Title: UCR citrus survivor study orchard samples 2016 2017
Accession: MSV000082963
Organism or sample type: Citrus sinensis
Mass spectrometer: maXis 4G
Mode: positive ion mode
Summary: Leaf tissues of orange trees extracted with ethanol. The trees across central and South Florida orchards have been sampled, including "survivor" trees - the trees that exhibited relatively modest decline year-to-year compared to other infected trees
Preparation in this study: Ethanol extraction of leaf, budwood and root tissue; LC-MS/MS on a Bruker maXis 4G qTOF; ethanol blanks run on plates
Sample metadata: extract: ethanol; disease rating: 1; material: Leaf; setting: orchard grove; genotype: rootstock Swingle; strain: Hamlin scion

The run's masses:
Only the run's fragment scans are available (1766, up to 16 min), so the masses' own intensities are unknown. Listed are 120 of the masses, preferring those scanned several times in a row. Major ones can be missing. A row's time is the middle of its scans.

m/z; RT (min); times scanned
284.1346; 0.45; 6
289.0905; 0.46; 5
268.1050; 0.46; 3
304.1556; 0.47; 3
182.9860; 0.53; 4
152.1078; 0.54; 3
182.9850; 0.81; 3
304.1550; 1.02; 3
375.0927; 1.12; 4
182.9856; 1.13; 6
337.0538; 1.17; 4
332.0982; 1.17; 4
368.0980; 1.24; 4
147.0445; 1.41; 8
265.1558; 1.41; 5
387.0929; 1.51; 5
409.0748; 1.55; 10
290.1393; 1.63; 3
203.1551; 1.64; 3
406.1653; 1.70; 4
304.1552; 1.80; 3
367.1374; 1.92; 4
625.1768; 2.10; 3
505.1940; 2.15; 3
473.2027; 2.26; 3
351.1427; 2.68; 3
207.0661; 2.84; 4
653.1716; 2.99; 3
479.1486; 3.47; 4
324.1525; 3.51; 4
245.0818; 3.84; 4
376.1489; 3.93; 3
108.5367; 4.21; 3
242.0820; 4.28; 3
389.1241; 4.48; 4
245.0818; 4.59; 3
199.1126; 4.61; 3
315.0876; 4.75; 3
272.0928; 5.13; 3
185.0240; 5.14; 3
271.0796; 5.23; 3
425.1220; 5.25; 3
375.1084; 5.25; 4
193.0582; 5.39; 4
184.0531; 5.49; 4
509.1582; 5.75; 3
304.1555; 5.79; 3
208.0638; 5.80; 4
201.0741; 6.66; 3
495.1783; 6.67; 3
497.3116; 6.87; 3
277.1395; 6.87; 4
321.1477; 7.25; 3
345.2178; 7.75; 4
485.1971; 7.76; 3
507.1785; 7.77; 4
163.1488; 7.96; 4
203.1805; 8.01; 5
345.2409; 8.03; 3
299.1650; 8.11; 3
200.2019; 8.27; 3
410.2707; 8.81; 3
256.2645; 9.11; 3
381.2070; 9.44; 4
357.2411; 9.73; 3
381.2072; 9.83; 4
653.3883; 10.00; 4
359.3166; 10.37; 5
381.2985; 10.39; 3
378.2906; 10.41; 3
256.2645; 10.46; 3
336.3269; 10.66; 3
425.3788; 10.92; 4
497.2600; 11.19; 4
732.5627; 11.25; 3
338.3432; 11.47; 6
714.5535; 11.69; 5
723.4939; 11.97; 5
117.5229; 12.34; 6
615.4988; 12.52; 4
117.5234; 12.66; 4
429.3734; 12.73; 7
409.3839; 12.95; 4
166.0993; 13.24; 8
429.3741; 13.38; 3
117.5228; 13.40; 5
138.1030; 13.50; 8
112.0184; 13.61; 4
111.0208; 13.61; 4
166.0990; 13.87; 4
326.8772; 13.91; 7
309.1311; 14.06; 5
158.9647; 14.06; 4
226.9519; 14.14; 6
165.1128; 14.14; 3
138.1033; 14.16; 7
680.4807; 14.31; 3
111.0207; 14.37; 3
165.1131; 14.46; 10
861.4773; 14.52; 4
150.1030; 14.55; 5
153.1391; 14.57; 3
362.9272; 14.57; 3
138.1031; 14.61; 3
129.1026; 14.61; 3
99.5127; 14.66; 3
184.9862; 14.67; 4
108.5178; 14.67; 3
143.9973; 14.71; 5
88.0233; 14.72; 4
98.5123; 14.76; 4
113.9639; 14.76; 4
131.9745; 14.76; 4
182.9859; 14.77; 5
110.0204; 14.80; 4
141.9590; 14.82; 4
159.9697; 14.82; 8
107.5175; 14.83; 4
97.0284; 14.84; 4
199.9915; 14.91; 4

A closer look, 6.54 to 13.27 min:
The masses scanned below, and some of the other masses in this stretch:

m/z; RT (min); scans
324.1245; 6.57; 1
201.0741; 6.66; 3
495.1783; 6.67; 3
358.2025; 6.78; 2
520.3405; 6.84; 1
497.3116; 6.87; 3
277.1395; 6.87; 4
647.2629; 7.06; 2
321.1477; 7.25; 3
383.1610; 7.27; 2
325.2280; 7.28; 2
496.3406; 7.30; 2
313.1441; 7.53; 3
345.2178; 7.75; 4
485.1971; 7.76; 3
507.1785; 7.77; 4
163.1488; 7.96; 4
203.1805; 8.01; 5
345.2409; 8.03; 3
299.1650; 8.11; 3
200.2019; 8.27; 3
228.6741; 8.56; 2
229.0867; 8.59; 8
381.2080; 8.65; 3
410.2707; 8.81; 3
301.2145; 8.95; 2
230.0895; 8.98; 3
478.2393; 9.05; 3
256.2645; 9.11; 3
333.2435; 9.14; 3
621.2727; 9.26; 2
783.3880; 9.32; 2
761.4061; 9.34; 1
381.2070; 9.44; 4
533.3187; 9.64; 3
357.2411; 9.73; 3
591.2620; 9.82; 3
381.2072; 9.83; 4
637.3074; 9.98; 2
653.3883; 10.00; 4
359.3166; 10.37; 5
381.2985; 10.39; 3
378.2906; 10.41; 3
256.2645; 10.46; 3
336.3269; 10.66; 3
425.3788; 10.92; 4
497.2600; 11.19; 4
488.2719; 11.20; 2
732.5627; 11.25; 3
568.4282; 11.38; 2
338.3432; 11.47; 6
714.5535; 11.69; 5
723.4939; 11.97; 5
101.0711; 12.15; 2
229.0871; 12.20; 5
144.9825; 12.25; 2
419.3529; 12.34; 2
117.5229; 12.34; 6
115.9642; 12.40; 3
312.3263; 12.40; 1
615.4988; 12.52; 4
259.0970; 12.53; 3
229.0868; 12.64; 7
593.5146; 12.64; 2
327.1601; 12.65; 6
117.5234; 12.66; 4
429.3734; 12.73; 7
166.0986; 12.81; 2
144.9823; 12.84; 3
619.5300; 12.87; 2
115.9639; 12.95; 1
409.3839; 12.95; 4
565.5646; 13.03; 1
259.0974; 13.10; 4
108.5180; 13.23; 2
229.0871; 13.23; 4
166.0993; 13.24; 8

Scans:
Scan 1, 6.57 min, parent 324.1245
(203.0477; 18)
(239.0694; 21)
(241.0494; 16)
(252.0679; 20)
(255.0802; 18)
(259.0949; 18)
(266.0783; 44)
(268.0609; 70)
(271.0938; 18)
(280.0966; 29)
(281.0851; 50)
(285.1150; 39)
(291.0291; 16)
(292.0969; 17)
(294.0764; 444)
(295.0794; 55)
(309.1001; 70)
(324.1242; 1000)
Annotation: Ion formula C19H18NO4+; adduct and structure open. Estimated probability 1.00.

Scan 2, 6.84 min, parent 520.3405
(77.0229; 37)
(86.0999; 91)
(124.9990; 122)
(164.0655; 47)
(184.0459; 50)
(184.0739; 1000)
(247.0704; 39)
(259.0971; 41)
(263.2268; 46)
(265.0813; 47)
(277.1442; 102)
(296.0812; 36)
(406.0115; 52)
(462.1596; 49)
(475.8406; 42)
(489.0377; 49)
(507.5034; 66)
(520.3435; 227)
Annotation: Ion C26H51NO7P+, likely [M+H]+ of C26H50NO7P; structure open. Estimated probability 0.91. Likely class: Glycerophospholipids.

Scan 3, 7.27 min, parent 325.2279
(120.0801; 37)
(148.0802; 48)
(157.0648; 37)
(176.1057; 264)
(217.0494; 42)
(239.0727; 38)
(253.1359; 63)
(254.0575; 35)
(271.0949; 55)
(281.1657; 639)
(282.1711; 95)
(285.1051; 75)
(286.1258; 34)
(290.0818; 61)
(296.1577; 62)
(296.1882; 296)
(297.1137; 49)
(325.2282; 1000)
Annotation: Assigned product ions: 281.1657 C18H21N2O+, 176.1057 C11H14NO+, 157.0648 C11H9O+, 120.0801 C8H10N+. Ion formula C21H29N2O+; adduct and structure open. Estimated probability 0.93. Likely class: Benzene and substituted derivatives.

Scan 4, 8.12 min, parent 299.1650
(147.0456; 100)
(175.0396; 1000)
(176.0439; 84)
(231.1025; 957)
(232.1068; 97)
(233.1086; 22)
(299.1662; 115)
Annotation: Ion formula C19H23O3+; adduct and structure open. Estimated probability 1.00. Likely class: Coumarins and derivatives.

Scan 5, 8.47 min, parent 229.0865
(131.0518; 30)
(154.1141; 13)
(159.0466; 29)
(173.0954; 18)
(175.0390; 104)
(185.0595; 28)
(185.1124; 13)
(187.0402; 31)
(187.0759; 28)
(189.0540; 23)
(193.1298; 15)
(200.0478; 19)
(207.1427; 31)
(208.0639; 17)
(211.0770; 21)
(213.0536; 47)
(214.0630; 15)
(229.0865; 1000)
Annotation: Ion formula C14H13O3+; adduct and structure open. Estimated probability 1.00. Likely class: Coumarins and derivatives.
Candidates, with the chance of each: 2-prop-1-en-2-yl-2,3-dihydrofuro[2,3-g]chromen-6-one, C=C(C)C1Cc2cc3oc(=O)ccc3cc2O1 as [M+H]+, p=0.09; Marmesin, CC(C)(O)C1Cc2cc3ccc(=O)oc3cc2O1 as [M+H-H2O]+, p=0.06; other, p=0.85

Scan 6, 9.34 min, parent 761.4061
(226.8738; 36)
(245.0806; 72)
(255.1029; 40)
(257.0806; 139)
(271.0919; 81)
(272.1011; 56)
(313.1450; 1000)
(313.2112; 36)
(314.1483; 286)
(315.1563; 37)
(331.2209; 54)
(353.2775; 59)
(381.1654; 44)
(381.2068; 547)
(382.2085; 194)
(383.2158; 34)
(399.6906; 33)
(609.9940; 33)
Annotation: Fragments: 381.2068 C24H29O4+, 313.1450 C19H21O4+. Ion formula C48H57O8+; adduct and structure open. Estimated probability 0.98.

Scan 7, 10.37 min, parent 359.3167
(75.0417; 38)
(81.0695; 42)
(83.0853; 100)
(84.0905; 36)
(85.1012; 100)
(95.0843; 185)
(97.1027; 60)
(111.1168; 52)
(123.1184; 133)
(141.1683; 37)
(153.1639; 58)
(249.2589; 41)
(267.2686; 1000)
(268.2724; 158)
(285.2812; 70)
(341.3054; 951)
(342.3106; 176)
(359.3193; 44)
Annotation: Fragments: 341.3054 C21H41O3+, 267.2686 C18H35O+. Ion formula C21H43O4+; adduct and structure open. Estimated probability 1.00. Likely class: Glycerolipids.

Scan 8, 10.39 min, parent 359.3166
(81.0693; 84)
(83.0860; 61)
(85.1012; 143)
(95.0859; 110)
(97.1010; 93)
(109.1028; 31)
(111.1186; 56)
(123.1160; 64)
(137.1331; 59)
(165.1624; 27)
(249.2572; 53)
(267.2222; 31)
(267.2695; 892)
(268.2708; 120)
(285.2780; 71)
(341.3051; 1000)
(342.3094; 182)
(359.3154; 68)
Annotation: Ion formula C21H43O4+; adduct and structure open. Estimated probability 1.00. Likely class: Glycerolipids.

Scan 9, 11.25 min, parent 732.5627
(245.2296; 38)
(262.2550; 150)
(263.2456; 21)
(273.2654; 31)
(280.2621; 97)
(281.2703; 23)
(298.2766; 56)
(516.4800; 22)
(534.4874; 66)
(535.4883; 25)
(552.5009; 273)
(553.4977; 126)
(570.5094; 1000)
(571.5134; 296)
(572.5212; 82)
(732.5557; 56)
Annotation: Ion C40H78NO10+, likely [M+H]+ of C40H77NO10; structure open. Estimated probability 0.95. Likely class: Sphingolipids.

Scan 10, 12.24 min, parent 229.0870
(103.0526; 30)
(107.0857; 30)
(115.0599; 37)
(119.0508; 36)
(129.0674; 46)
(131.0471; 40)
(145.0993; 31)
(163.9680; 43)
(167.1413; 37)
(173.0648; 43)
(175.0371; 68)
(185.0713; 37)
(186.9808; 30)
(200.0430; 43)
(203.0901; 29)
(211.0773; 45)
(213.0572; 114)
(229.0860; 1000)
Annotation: Ion C14H13O3+, likely [M+H]+ of C14H12O3; structure open.

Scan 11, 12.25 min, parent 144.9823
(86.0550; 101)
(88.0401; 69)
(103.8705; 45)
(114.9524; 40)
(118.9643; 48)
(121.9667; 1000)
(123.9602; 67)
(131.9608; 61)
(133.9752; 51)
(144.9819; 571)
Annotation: Likely inorganic or metal-containing ion. Estimated probability 0.80.

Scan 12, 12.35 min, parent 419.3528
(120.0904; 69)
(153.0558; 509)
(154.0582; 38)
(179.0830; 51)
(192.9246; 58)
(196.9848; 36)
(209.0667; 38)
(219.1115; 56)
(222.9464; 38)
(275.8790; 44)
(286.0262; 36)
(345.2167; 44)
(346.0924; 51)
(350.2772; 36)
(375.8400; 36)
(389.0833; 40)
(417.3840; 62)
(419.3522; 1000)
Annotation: Ion formula probably C27H47O3+.

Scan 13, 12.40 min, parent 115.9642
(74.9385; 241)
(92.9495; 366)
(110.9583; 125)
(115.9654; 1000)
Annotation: Likely inorganic or metal-containing ion. Estimated probability 0.80.

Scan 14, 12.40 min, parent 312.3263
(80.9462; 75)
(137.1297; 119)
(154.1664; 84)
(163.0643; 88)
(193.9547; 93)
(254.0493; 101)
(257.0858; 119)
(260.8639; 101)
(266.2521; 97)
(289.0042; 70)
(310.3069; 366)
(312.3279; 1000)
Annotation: Ion formula probably C20H42NO+.

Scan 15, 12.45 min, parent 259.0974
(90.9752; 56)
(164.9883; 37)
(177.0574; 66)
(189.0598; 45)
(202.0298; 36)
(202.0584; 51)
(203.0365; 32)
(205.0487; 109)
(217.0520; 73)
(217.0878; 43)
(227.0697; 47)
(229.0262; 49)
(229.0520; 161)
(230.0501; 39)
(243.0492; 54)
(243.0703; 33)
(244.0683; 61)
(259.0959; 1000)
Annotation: Neutral losses: CH4O to 227.0697. Ion formula probably C15H15O4+.

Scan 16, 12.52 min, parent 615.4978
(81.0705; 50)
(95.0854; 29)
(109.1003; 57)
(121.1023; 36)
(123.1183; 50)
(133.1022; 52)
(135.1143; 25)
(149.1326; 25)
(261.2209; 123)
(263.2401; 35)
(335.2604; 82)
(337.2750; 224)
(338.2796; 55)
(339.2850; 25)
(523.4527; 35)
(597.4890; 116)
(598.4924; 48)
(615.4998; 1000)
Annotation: Ion C39H67O5+, likely [M+H]+ of C39H66O5; structure open. A better scan would help confirm this. Estimated probability 0.77.

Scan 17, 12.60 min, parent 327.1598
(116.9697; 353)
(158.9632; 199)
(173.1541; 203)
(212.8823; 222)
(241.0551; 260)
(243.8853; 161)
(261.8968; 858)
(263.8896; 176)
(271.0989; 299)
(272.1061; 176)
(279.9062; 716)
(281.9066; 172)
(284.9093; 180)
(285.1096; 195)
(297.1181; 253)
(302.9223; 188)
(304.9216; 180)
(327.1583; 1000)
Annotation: Ion formula probably C20H23O4+. Some main peaks are unassigned, so the spectrum may be mixed.

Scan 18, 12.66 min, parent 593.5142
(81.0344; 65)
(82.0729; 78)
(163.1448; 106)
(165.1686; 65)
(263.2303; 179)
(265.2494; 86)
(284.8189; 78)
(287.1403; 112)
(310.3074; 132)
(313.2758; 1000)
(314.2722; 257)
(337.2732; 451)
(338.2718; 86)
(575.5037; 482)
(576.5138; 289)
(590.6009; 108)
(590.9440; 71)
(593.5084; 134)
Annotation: Neutral losses: H2O to 575.5037. Peaks explained: 575.5037 C37H67O4+, 337.2732 C21H37O3+. Ion formula C37H69O5+; adduct and structure open.

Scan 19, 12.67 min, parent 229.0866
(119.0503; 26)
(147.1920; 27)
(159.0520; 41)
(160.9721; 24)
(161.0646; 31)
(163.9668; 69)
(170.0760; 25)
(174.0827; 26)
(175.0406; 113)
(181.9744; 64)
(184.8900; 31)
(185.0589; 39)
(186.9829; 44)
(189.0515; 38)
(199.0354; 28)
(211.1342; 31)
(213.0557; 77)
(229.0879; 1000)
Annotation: Formula: undetermined. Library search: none.

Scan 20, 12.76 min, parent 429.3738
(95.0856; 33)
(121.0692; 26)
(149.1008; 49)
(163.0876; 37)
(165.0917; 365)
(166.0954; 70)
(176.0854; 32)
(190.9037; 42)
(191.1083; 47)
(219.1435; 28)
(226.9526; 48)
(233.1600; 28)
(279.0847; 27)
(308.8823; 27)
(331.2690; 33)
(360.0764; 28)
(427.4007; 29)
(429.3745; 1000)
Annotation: Ion formula C29H49O2+; adduct and structure open. Estimated probability 0.99.

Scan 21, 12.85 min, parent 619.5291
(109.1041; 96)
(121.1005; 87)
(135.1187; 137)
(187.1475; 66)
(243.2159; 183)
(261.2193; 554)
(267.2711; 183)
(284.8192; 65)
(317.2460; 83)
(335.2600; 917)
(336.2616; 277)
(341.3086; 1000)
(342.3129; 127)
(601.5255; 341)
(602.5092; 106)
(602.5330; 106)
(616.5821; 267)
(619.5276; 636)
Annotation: Ion formula C39H71O5+; adduct and structure open. A better scan would help confirm this.

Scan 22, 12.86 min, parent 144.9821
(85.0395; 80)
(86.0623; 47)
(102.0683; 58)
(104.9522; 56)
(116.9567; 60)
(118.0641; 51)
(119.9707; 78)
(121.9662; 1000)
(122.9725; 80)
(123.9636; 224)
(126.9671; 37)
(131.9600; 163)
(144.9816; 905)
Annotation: Likely inorganic or metal-containing ion. Estimated probability 0.80.

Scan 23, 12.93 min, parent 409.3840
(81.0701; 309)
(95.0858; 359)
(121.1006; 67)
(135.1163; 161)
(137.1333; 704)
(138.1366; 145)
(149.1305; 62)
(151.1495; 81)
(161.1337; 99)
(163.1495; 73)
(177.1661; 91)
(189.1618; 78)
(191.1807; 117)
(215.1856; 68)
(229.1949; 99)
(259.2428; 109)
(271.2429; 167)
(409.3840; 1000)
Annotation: Assigned ions: 271.2429 C20H31+, 259.2428 C19H31+, 137.1333 C10H17+, 135.1163 C10H15+, 95.0858 C7H11+, 81.0701 C6H9+. Ion formula C30H49+; adduct and structure open. Estimated probability 0.90.

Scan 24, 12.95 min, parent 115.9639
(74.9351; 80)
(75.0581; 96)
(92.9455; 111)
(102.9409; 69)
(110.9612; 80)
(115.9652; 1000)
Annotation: Likely inorganic or metal-containing ion. Estimated probability 0.80.

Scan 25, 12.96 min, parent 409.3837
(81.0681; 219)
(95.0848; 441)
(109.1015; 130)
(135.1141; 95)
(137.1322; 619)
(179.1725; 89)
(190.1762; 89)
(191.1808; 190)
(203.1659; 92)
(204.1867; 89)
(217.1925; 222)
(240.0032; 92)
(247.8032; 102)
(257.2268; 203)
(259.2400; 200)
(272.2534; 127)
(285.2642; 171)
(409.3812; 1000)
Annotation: Ion formula probably C30H49+.

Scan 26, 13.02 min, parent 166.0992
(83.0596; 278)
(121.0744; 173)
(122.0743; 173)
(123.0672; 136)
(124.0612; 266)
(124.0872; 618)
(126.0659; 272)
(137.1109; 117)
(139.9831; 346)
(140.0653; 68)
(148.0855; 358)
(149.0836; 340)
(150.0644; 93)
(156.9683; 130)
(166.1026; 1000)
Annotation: Neutral losses: C2H2O to 124.0872. Formula: undetermined. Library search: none.

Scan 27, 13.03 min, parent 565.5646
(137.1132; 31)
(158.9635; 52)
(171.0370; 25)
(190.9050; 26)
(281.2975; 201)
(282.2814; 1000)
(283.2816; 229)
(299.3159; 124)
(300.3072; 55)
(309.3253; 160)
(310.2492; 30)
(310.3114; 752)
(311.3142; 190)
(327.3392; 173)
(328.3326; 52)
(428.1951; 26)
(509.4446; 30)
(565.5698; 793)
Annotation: Ion formula C36H73N2O2+; adduct and structure open. A better scan would help confirm this.

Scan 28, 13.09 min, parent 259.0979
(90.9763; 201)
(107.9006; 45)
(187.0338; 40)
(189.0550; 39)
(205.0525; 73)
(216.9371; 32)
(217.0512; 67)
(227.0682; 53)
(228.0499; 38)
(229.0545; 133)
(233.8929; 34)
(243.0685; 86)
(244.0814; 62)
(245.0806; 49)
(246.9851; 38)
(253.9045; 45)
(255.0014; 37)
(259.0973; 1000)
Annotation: Neutral losses: C3H6 to 217.0512. Ion formula C15H15O4+; adduct and structure open. A better scan would help confirm this.

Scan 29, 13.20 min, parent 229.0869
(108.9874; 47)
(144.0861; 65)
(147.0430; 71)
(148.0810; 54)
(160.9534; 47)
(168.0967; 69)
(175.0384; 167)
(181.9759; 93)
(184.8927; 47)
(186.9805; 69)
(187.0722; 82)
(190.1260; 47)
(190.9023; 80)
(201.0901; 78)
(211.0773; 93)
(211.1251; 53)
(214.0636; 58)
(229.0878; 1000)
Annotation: Neutral losses: CO to 201.0901. Formula: undetermined. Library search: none.

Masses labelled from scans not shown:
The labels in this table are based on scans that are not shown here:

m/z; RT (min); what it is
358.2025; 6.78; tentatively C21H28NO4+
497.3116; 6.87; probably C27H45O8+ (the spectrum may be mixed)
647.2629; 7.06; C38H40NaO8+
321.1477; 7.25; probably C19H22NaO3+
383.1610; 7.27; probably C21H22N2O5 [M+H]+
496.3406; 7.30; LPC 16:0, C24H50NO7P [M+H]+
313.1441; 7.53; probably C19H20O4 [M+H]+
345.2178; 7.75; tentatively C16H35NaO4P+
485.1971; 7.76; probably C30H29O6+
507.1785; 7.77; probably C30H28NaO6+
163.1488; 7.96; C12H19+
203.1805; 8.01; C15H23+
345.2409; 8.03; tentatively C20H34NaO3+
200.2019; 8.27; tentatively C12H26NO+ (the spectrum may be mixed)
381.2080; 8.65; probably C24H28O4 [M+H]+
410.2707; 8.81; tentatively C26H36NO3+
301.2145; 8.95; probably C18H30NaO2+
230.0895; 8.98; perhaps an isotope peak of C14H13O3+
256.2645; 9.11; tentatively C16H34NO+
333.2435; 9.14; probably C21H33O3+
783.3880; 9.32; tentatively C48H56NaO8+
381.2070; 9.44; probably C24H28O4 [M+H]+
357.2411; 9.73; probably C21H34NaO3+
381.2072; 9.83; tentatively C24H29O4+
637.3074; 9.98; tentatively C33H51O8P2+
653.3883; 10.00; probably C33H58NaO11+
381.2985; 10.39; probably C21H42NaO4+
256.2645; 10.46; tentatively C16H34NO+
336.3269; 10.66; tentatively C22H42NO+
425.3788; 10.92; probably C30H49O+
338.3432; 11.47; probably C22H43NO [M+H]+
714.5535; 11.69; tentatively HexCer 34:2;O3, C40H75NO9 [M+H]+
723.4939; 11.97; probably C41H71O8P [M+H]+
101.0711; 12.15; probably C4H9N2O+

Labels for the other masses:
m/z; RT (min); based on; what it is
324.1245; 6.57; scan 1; C19H18NO4+
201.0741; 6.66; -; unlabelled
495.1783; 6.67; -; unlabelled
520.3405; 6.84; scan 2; probably C26H50NO7P [M+H]+
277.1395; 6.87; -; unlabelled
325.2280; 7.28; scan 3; C21H29N2O+
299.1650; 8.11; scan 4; C19H23O3+
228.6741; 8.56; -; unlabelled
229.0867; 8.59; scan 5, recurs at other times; C14H13O3+ (perhaps background, or a peak's tail)
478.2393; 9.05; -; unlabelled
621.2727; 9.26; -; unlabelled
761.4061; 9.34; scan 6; C48H57O8+
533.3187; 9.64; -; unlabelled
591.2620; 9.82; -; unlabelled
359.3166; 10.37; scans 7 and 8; C21H43O4+
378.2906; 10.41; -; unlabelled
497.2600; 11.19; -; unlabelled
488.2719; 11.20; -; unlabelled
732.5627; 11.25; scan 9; probably C40H77NO10 [M+H]+
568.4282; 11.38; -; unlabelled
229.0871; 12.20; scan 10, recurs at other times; probably C14H12O3 [M+H]+ (perhaps background, or a peak's tail)
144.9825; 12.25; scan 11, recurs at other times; probably an inorganic or metal-containing ion (perhaps background, or a peak's tail)
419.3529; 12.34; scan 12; tentatively C27H47O3+
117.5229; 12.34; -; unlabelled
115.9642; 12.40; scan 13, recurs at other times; probably an inorganic or metal-containing ion (perhaps background, or a peak's tail)
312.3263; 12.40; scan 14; tentatively C20H42NO+
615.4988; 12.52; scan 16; probably C39H66O5 [M+H]+
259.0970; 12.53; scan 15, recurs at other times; tentatively C15H15O4+ (perhaps background, or a peak's tail)
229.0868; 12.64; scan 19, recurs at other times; unlabelled (perhaps background, or a peak's tail)
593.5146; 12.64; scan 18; probably C37H69O5+
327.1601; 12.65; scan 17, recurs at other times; tentatively C20H23O4+ (the spectrum may be mixed) (perhaps background, or a peak's tail)
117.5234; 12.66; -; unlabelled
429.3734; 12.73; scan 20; C29H49O2+
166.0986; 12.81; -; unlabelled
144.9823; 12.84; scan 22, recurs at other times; probably an inorganic or metal-containing ion (perhaps background, or a peak's tail)
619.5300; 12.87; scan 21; probably C39H71O5+
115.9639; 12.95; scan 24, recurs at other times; probably an inorganic or metal-containing ion (perhaps background, or a peak's tail)
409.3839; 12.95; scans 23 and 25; C30H49+
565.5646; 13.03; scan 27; probably C36H73N2O2+
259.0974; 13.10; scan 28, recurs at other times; probably C15H15O4+ (perhaps background, or a peak's tail)
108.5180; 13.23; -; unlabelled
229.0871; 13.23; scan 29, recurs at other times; unlabelled (perhaps background, or a peak's tail)
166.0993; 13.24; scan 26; unlabelled